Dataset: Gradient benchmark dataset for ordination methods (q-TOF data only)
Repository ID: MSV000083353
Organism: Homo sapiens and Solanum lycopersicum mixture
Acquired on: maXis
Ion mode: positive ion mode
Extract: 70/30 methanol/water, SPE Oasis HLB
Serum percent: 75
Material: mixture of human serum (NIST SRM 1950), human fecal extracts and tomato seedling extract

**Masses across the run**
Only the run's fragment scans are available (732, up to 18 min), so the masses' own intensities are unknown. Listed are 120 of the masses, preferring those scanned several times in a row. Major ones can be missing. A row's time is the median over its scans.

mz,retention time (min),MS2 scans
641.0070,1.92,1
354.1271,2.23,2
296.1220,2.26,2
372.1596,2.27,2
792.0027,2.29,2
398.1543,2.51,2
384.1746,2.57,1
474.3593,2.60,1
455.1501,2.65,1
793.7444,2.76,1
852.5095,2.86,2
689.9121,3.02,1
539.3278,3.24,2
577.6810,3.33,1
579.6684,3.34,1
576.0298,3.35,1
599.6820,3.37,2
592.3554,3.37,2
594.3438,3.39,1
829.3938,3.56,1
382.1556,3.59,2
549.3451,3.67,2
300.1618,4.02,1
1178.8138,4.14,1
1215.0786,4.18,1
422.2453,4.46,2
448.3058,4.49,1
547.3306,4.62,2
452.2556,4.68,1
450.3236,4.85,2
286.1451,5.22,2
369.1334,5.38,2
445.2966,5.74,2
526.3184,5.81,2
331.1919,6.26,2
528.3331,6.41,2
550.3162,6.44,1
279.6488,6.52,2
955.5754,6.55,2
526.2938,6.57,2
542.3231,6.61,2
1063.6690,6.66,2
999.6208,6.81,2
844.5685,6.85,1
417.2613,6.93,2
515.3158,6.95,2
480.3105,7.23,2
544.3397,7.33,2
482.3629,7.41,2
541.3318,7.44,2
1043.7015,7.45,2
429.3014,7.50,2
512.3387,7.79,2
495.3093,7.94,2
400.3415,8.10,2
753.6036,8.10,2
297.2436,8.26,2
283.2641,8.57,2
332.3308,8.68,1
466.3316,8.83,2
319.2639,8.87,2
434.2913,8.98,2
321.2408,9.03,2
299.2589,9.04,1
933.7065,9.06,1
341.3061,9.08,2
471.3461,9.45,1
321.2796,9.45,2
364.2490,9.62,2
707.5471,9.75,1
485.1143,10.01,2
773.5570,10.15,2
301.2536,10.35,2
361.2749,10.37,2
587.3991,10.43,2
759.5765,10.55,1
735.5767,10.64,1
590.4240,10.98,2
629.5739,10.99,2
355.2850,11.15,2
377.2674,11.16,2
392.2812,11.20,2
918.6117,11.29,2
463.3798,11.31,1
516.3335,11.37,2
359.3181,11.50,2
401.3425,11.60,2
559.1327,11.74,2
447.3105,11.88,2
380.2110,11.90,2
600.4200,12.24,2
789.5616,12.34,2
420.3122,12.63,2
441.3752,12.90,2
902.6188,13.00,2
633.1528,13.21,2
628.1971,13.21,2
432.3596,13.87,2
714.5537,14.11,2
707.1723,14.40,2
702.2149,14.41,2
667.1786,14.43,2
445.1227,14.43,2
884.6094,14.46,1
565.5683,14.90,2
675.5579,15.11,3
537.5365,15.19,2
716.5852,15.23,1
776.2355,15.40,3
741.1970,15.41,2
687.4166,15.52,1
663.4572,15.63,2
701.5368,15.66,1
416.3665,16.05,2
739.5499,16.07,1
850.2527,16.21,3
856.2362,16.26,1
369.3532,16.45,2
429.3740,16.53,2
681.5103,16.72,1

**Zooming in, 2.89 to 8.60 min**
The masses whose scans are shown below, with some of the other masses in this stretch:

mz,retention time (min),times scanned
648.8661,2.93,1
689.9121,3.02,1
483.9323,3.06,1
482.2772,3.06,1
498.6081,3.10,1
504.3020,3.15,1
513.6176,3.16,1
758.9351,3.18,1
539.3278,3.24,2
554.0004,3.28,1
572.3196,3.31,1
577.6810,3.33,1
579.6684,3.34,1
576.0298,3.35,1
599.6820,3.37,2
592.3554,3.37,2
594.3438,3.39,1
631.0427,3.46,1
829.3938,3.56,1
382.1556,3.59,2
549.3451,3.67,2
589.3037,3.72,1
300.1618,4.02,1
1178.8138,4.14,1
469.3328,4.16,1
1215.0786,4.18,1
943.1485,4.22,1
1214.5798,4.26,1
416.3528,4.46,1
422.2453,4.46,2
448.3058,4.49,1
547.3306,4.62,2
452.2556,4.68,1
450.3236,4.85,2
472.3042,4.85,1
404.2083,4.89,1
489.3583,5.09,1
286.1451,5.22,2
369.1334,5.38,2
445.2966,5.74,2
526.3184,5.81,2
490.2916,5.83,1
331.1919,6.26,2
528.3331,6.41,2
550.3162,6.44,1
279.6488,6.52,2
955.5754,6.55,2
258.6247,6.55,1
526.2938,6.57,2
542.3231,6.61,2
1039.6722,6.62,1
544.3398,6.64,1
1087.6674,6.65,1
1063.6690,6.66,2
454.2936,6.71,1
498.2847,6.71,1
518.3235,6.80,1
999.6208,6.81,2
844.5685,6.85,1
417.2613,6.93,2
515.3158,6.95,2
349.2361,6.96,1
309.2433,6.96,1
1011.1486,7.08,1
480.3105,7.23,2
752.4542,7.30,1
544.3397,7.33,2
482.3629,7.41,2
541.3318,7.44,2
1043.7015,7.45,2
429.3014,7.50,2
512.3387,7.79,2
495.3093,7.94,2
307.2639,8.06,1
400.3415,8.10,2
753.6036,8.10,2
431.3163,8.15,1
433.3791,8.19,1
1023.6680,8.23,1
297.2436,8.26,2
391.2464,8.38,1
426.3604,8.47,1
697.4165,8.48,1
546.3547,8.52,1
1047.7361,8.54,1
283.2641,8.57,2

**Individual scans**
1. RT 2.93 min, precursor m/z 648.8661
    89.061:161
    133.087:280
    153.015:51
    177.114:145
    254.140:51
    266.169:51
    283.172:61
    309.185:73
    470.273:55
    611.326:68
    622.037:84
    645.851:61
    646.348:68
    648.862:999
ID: Low-mass fragments fit 133.087 C6H13O3+, 89.061 C4H9O2+. Possible markers: 133.087 (polyethylene glycol unit), 89.061 (polyethylene glycol unit).

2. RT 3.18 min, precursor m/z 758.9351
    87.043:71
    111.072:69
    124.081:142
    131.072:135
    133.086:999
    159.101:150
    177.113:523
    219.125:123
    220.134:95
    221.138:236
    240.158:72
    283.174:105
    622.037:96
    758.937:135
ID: Low-mass fragments fit 87.043 C4H7O2+.

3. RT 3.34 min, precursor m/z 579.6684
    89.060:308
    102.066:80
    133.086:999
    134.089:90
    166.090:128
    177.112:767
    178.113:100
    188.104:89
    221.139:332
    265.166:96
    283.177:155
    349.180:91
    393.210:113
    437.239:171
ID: Low-mass fragments fit 102.066 C3H8N3O+, 89.060 C4H9O2+. Possible markers: 89.060 (polyethylene glycol unit).

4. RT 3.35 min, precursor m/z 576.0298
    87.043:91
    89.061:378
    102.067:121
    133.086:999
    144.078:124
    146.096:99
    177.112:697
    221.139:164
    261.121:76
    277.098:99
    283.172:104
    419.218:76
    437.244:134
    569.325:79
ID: Low-mass fragments fit 133.086 C6H13O3+, 89.061 C4H9O2+. Possible markers: 133.086 (polyethylene glycol unit), 89.061 (polyethylene glycol unit).

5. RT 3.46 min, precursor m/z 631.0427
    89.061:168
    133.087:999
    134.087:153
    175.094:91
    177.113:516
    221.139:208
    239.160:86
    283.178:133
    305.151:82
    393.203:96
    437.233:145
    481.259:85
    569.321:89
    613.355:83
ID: Low-mass fragments fit 133.087 C6H13O3+, 89.061 C4H9O2+. Possible markers: 133.087 (polyethylene glycol unit), 89.061 (polyethylene glycol unit).

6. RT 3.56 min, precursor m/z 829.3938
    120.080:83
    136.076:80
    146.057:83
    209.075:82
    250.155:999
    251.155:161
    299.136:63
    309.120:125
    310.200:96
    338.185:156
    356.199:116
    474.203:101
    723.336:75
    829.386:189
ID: Low-mass fragments fit 136.076 C8H10NO+, 120.080 C8H10N+.

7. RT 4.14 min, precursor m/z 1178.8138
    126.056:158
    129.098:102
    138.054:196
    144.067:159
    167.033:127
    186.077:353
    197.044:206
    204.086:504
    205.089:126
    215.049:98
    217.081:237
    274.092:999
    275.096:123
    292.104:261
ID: Ion formula probably C59H108N11O13+. Estimated probability 0.53.
Assigned peaks:
  126.056 = C6H8NO2+
  138.054 = C5H6N4O+•
  167.033 = C8H7O4+
  197.044 = C9H9O5+
  204.086 = C8H14NO5+

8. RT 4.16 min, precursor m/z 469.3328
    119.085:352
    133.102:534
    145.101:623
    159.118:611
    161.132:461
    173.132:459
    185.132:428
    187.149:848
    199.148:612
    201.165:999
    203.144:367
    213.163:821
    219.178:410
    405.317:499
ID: Ion formula C30H45O4+; adduct and structure open. Estimated probability 1.00.
Assigned peaks:
  119.085 = C9H11+
  133.102 = C10H13+
  145.101 = C11H13+
  159.118 = C12H15+
  161.132 = C12H17+
  173.132 = C13H17+
  185.132 = C14H17+
  187.149 = C14H19+
  199.148 = C15H19+
  203.144 = C14H19O+
  213.163 = C16H21+
  405.317 = C29H41O+ loss of CH2O2 + H2O
Possible structures for C30H46O5 [M+H-H2O]+ (probability):
  Quillaic acid, CC1(C)CCC2(C(=O)O)C(O)CC3(C)C(=CCC4C5(C)CCC(O)C(C)(C=O)C5CCC43C)C2C1 (0.11)
  other (0.89)

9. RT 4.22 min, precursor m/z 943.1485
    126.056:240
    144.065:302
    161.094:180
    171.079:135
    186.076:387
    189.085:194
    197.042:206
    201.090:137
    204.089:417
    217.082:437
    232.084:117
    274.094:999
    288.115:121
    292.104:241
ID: Low-mass fragments fit 126.056 C6H8NO2+.

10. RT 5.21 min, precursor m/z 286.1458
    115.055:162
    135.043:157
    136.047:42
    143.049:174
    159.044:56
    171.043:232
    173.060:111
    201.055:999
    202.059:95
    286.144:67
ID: [M+H]+ of Piperine (C17H19NO3); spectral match. O=C(C=CC=Cc1ccc2c(c1)OCO2)N1CCCCC1.
Assigned peaks:
  115.055 = C9H7+
  135.043 = C8H7O2+
  143.049 = C10H7O+
  159.044 = C10H7O2+
  171.043 = C11H7O2+
  173.060 = C11H9O2+ (*C=CC=Cc1ccc2c(c1)OCO2)
  201.055 = C12H9O3+ (*C(=O)C=CC=Cc1ccc2c(c1)OCO2)
  286.144 = C17H20NO3+ (precursor)

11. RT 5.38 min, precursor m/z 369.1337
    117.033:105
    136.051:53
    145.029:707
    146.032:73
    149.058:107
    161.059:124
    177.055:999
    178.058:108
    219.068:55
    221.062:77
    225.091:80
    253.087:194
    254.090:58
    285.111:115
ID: curcumin, C21H20O6, [M+H]+, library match (level 2). SMILES C(=CC(=O)CC(=O)C=Cc1ccc(O)c(OC)c1)c1ccc(O)c(OC)c1.
Assigned peaks:
  117.033 = C8H5O+
  145.029 = C9H5O2+
  161.059 = C10H9O2+
  177.055 = C10H9O3+ feruloyl acylium
  225.091 = C15H13O2+
  253.087 = C16H13O3+
  285.111 = C17H17O4+ loss of C4H4O2

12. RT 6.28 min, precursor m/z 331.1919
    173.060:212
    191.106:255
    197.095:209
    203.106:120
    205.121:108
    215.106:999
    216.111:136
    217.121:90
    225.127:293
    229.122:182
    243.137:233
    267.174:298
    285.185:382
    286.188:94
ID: [M+H]+, C20H26O4, CC(C)c1cc2c(c(O)c1O)C13CCCC(C)(C)C1CC2OC3=O, carnosol [level 2].
Assigned peaks:
  173.060 = C11H9O2+
  191.106 = C12H15O2+
  197.095 = C14H13O+
  203.106 = C13H15O2+
  215.106 = C14H15O2+
  217.121 = C14H17O2+
  225.127 = C16H17O+
  229.122 = C15H17O2+
  243.137 = C16H19O2+ loss of C4H8O2
  267.174 = C19H23O+ loss of CH2O2 + H2O
  285.185 = C19H25O2+ loss of CH2O2

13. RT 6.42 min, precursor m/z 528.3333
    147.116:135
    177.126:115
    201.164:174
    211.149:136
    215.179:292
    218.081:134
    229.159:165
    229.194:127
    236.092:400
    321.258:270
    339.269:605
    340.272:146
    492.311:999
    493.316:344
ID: Ion C31H46NO6+, likely [M+H]+ of C31H45NO6; structure open. Estimated probability 0.98. Likely class: Steroids and steroid derivatives.
Assigned peaks:
  147.116 = C11H15+
  177.126 = C12H17O+
  201.164 = C15H21+
  211.149 = C16H19+
  215.179 = C16H23+
  218.081 = C12H12NO3+
  229.159 = C16H21O+
  229.194 = C17H25+
  236.092 = C12H14NO4+
  321.258 = C24H33+
  339.269 = C24H35O+
  492.311 = C31H42NO4+ loss of 2 H2O
Possible structures for C31H45NO6 [M+H]+ (probability):
  CC(CCC(=O)Nc1ccc(O)c(C(=O)O)c1)C1CCC2C3CCC4CC(O)CCC4(C)C3CC(O)C12C (in silico) (0.18)
  CC(CCC(=O)Nc1ccc(O)c(C(=O)O)c1)C1CCC2C3C(O)CC4CC(O)CCC4(C)C3CCC12C (0.06)
  other (0.76)

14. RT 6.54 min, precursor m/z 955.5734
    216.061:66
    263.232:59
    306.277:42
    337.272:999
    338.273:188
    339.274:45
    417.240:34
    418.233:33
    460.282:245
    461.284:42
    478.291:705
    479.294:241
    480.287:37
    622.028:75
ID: Ion formula probably C46H89N2O14P2+. Estimated probability 0.82.
Assigned peaks:
  263.232 = C13H31N2O3+
  460.282 = C23H43NO6P+
  478.291 = C23H45NO7P+

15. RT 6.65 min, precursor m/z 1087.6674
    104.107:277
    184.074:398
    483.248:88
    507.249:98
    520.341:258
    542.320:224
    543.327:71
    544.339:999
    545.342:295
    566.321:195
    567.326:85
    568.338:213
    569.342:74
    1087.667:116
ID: Ion formula C56H101N2O14P2+; adduct and structure open. Some main peaks are unassigned, so the spectrum may be mixed.

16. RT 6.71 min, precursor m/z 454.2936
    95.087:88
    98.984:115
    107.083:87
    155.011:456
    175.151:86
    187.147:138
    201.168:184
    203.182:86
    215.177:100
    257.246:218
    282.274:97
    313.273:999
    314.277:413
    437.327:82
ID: [M+H]+ of LPE 16:0, C21H44NO7P (rule-based lipid annotation).
Assigned peaks:
  95.087 = C7H11+
  98.984 = H4O4P+
  155.011 = C3H8O5P+
  257.246 = C16H33O2+
  313.273 = C19H37O3+

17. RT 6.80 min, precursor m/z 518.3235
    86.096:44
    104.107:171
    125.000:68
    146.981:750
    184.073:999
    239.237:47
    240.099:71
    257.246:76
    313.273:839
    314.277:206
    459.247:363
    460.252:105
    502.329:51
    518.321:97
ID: Ion formula C24H50NNaO7P+; adduct and structure open. Estimated probability 1.00.
Assigned peaks:
  86.096 = C5H12N+
  104.107 = C5H14NO+
  146.981 = C2H5NaO4P+
  239.237 = C16H31O+
  257.246 = C16H33O2+
  313.273 = C19H37O3+
  459.247 = C21H41NaO7P+ loss of C3H9N
  518.321 = C24H50NNaO7P+ (precursor)

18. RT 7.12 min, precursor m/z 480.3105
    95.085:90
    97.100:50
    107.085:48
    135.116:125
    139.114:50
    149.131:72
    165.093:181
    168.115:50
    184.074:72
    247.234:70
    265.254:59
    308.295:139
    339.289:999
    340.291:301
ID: Ion formula C23H47NO7P+; adduct and structure open. Estimated probability 1.00. Likely class: Glycerophospholipids.
Assigned peaks:
  95.085 = C7H11+
  107.085 = C8H11+
  184.074 = C5H15NO4P+
  265.254 = C18H33O+
  308.295 = C20H38NO+
  339.289 = C21H39O3+

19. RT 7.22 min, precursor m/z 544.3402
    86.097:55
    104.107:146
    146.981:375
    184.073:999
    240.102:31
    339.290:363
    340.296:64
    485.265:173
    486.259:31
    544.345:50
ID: Ion formula C26H52NNaO7P+; adduct and structure open. Estimated probability 0.95.
Assigned peaks:
  86.097 = C5H12N+
  104.107 = C5H14NO+
  146.981 = C2H5NaO4P+
  339.290 = C21H39O3+
  485.265 = C23H43NaO7P+ loss of C3H9N

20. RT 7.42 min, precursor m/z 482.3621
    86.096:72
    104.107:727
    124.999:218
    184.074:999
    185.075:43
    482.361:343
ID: Lipid LPC O-16:0 (C24H52NO6P, [M+H]+), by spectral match.
Assigned peaks:
  86.096 = C5H12N+
  104.107 = C5H14NO+
  124.999 = C2H6O4P+
  184.074 = C5H15NO4P+
  482.361 = C24H53NO6P+ (precursor)

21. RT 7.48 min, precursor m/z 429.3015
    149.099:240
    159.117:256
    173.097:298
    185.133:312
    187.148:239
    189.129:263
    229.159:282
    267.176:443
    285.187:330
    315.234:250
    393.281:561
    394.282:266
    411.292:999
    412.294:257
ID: Ion C27H41O4+, likely [M+H]+ of C27H40O4; structure open. Estimated probability 0.88.
Assigned peaks:
  159.117 = C12H15+
  173.097 = C12H13O+
  185.133 = C14H17+
  187.148 = C14H19+
  189.129 = C13H17O+
  229.159 = C16H21O+
  267.176 = C19H23O+
  285.187 = C19H25O2+
  393.281 = C27H37O2+ loss of 2 H2O
  411.292 = C27H39O3+ loss of H2O

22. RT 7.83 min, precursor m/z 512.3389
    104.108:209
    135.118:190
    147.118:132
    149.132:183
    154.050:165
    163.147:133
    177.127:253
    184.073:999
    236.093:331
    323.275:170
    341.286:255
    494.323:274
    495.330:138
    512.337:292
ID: Ion C28H50NO5S+; neutral C28H49NO5S, RDBE 5; structure open.
Assigned peaks:
  104.108 = C5H14NO+
  135.118 = C10H15+
  149.132 = C11H17+
  154.050 = C7H8NO3+
  177.127 = C12H17O+
  236.093 = C12H14NO4+
  323.275 = C21H39S+
  512.337 = C28H50NO5S+ (precursor)

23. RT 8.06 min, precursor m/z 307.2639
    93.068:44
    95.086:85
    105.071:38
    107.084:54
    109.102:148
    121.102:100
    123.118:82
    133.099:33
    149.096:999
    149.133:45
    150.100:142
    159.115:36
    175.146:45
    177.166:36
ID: A weak lead: FA 20:3, C20H34O2, [M+H]+. Estimated probability 0.64.
Assigned peaks:
  95.086 = C7H11+
  109.102 = C8H13+
  123.118 = C9H15+
  149.096 = C10H13O+
  149.133 = C11H17+

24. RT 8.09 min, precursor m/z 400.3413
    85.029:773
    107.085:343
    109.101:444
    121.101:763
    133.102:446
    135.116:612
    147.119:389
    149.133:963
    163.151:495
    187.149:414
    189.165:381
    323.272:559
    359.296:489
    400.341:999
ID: Ion formula probably C23H46NO4+. A better scan would help confirm this. Estimated probability 0.85.
Assigned peaks:
  85.029 = C4H5O2+
  107.085 = C8H11+
  109.101 = C8H13+
  121.101 = C9H13+
  133.102 = C10H13+
  135.116 = C10H15+
  149.133 = C11H17+
  187.149 = C14H19+
  189.165 = C14H21+
  400.341 = C23H46NO4+ (precursor)

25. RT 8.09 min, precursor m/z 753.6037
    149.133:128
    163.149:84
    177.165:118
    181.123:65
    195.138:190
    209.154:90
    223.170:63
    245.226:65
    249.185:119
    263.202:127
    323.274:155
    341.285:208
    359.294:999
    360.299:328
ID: Ion formula C48H81O6+; adduct and structure open. Estimated probability 1.00.
Assigned peaks:
  149.133 = C11H17+
  163.149 = C12H19+
  177.165 = C13H21+
  181.123 = C11H17O2+
  195.138 = C12H19O2+
  209.154 = C13H21O2+
  223.170 = C14H23O2+
  245.226 = C18H29+
  249.185 = C16H25O2+
  263.202 = C17H27O2+
  323.274 = C24H35+
  341.285 = C24H37O+
  359.294 = C24H39O2+

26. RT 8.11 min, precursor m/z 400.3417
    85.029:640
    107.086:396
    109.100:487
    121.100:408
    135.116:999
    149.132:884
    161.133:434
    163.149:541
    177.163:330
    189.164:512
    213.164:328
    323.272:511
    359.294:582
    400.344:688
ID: Ion formula probably C23H46NO4+. A better scan would help confirm this. Estimated probability 0.88.
Assigned peaks:
  85.029 = C4H5O2+
  107.086 = C8H11+
  109.100 = C8H13+
  121.100 = C9H13+
  149.132 = C11H17+
  161.133 = C12H17+
  163.149 = C12H19+
  177.163 = C13H21+
  189.164 = C14H21+
  213.164 = C16H21+
  400.344 = C23H46NO4+ (precursor)

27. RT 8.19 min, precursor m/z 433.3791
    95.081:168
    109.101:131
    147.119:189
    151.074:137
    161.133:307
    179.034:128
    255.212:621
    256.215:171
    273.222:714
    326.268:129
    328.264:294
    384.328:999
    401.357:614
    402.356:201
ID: Low-mass fragments fit 161.133 C12H17+, 109.101 C8H13+. Ranked ion formulas (unconfirmed): C27H49N2O2+ 0.18.

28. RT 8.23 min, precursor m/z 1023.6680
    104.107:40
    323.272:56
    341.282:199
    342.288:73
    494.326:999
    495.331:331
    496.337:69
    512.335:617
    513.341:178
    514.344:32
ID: Ion formula probably C62H91N2O10+. Estimated probability 0.90. Likely class: Steroids and steroid derivatives.
Assigned peaks:
  104.107 = C5H14NO+
  323.272 = C24H35+
  494.326 = C31H44NO4+

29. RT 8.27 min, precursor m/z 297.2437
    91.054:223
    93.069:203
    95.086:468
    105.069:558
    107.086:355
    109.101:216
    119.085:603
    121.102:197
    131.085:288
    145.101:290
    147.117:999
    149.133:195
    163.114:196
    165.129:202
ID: Ion C18H33O3+, likely [M+H]+ of C18H32O3; structure open. Estimated probability 0.78.
Assigned peaks:
  91.054 = C7H7+
  93.069 = C7H9+
  95.086 = C7H11+
  105.069 = C8H9+
  107.086 = C8H11+
  109.101 = C8H13+
  119.085 = C9H11+
  121.102 = C9H13+
  131.085 = C10H11+
  145.101 = C11H13+
  147.117 = C11H15+
  149.133 = C11H17+

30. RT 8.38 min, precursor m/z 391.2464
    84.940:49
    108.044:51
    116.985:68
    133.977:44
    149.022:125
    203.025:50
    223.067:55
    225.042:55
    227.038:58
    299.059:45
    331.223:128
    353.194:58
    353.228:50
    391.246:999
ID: Ion formula probably C21H36NaO5+.

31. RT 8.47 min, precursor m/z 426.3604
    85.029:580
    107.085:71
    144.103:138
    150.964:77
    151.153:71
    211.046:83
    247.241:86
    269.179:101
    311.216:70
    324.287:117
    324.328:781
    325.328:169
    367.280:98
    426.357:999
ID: Ion formula probably C25H48NO4+. Estimated probability 0.52.
Assigned peaks:
  85.029 = C4H5O2+
  107.085 = C8H11+
  247.241 = C18H31+
  324.328 = C21H42NO+
  426.357 = C25H48NO4+ (precursor)

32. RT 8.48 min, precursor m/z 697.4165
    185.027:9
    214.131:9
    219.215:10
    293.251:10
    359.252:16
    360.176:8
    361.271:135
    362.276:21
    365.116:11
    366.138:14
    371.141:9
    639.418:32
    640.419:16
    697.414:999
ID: Ion C35H62NaO12+, likely [M+Na]+ of C35H62O12; structure open. This ion alone may not settle the call. Estimated probability 0.87.
Assigned peaks:
  361.271 = C21H38NaO3+
  697.414 = C35H62NaO12+ (precursor)

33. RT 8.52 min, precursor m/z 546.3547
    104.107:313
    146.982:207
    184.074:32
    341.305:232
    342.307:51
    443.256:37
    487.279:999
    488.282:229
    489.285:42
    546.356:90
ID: LPC 18:0, C26H54NO7P, [M+Na]+ (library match).
Assigned peaks:
  104.107 = C5H14NO+
  146.982 = C2H5NaO4P+
  341.305 = C21H41O3+
  487.279 = C23H45NaO7P+ loss of C3H9N
  546.356 = C26H54NNaO7P+ (precursor)

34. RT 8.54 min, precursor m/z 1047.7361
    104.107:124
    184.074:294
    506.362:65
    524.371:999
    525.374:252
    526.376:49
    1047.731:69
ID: Appears at about the same time as scan 33, and the two masses fit one molecule, C26H54NO7P, as [M+Na]+ there and [2M+H]+ here. That would make the ion C52H109N2O14P2+.

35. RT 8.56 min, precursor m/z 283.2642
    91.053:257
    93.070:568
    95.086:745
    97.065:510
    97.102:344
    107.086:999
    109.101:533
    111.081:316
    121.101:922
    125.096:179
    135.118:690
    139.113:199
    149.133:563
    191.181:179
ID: Ion C18H35O2+, likely [M+H]+ of C18H34O2; structure open. Estimated probability 0.86.
Assigned peaks:
  91.053 = C7H7+
  93.070 = C7H9+
  95.086 = C7H11+
  97.065 = C6H9O+
  97.102 = C7H13+
  107.086 = C8H11+
  109.101 = C8H13+
  111.081 = C7H11O+
  121.101 = C9H13+
  125.096 = C8H13O+
  135.118 = C10H15+
  149.133 = C11H17+

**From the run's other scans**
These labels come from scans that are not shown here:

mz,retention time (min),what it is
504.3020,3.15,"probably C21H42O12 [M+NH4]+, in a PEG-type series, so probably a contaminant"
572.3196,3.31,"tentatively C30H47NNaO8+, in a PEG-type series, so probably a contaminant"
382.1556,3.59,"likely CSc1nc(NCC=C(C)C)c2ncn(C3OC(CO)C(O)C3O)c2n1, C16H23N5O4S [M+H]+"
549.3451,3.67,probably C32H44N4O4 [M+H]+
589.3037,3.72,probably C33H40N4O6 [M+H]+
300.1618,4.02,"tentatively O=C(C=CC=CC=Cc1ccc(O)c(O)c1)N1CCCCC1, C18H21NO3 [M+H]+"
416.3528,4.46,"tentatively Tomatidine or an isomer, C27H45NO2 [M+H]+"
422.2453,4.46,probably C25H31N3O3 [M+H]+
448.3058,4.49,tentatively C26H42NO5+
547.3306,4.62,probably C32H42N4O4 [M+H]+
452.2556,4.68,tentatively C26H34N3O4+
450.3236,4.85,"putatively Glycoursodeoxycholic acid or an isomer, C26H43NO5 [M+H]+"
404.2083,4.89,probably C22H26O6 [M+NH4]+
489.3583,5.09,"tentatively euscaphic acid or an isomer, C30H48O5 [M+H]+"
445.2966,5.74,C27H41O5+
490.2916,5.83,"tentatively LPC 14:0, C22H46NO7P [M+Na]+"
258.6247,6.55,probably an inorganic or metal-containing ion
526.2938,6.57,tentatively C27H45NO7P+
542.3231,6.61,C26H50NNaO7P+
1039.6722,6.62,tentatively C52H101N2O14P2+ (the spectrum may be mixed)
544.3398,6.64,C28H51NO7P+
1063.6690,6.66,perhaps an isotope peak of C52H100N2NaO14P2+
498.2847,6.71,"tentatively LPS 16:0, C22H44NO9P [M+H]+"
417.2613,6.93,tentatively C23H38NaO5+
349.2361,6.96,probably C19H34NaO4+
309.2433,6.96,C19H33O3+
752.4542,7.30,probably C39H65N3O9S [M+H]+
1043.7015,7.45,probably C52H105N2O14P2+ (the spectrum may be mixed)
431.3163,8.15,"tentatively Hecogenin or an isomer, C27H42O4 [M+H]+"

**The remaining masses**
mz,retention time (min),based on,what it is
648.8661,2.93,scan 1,unlabelled
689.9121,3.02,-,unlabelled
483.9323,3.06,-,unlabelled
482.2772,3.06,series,"likely an ethoxylated polymer, one of a series with steps of C2H4O"
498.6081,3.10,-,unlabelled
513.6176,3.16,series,"likely an ethoxylated polymer, one of a series with steps of C2H4O"
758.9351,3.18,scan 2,unlabelled
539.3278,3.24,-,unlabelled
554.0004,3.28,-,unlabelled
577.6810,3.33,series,"likely an ethoxylated polymer, one of a series with steps of C2H4O"
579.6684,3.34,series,"likely an ethoxylated polymer, one of a series with steps of C2H4O"
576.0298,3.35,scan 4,unlabelled
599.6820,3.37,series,"likely an ethoxylated polymer, one of a series with steps of C2H4O"
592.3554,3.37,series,"likely an ethoxylated polymer, one of a series with steps of C2H4O"
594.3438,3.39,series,"likely an ethoxylated polymer, one of a series with steps of C2H4O"
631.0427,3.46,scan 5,unlabelled
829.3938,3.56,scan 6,unlabelled
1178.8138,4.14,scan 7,tentatively C59H108N11O13+
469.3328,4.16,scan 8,C30H45O4+
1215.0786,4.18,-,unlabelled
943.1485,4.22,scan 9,unlabelled
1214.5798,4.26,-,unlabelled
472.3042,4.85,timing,probably [M+Na]+ of the molecule that gives 450.3236 (putatively Glycoursodeoxycholic acid or an isomer)
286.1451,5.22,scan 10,"putatively Piperine, C17H19NO3 [M+H]+"
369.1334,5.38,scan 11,"putatively curcumin, C21H20O6 [M+H]+"
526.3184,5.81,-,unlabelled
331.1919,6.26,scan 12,"putatively carnosol, C20H26O4 [M+H]+"
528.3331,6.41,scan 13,probably C31H45NO6 [M+H]+
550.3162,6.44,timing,probably [M+Na]+ of the molecule that gives 528.3331 (C31H45NO6)
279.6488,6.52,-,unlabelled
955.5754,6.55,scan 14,tentatively C46H89N2O14P2+
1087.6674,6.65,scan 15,probably C56H101N2O14P2+ (the spectrum may be mixed)
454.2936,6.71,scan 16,"LPE 16:0, C21H44NO7P [M+H]+"
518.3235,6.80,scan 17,C24H50NNaO7P+
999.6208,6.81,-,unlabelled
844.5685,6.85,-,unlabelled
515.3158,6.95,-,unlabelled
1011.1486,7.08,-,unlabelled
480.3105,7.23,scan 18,C23H47NO7P+
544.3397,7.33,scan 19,C26H52NNaO7P+
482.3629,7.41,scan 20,"putatively LPC O-16:0, C24H52NO6P [M+H]+"
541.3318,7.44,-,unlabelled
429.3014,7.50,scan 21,probably C27H40O4 [M+H]+
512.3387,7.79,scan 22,C28H50NO5S+
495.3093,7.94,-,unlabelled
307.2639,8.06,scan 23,"tentatively FA 20:3, C20H34O2 [M+H]+"
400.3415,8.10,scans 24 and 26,tentatively C23H46NO4+
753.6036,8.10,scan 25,C48H81O6+
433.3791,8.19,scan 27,unlabelled
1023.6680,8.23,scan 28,tentatively C62H91N2O10+
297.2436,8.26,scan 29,probably C18H32O3 [M+H]+
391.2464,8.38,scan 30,tentatively C21H36NaO5+
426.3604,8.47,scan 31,tentatively C25H48NO4+
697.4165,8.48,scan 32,probably C35H62O12 [M+Na]+
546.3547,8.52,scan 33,"putatively LPC 18:0, C26H54NO7P [M+Na]+"
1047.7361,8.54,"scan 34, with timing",probably [2M+H]+ of the molecule that gives 546.3547 (putatively LPC 18:0)
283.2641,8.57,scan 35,probably C18H34O2 [M+H]+

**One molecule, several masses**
- At 4.85 min, 2 masses probably come from one molecule, putatively Glycoursodeoxycholic acid or an isomer (C26H43NO5): 450.3236 [M+H]+ and 472.3042 [M+Na]+.
- At 6.41 min, 2 masses probably come from one molecule, C31H45NO6: 528.3331 [M+H]+ and 550.3162 [M+Na]+.
- At 8.52 min, 2 masses probably come from one molecule, putatively LPC 18:0 (C26H54NO7P): 546.3547 [M+Na]+ and 1047.7361 [2M+H]+.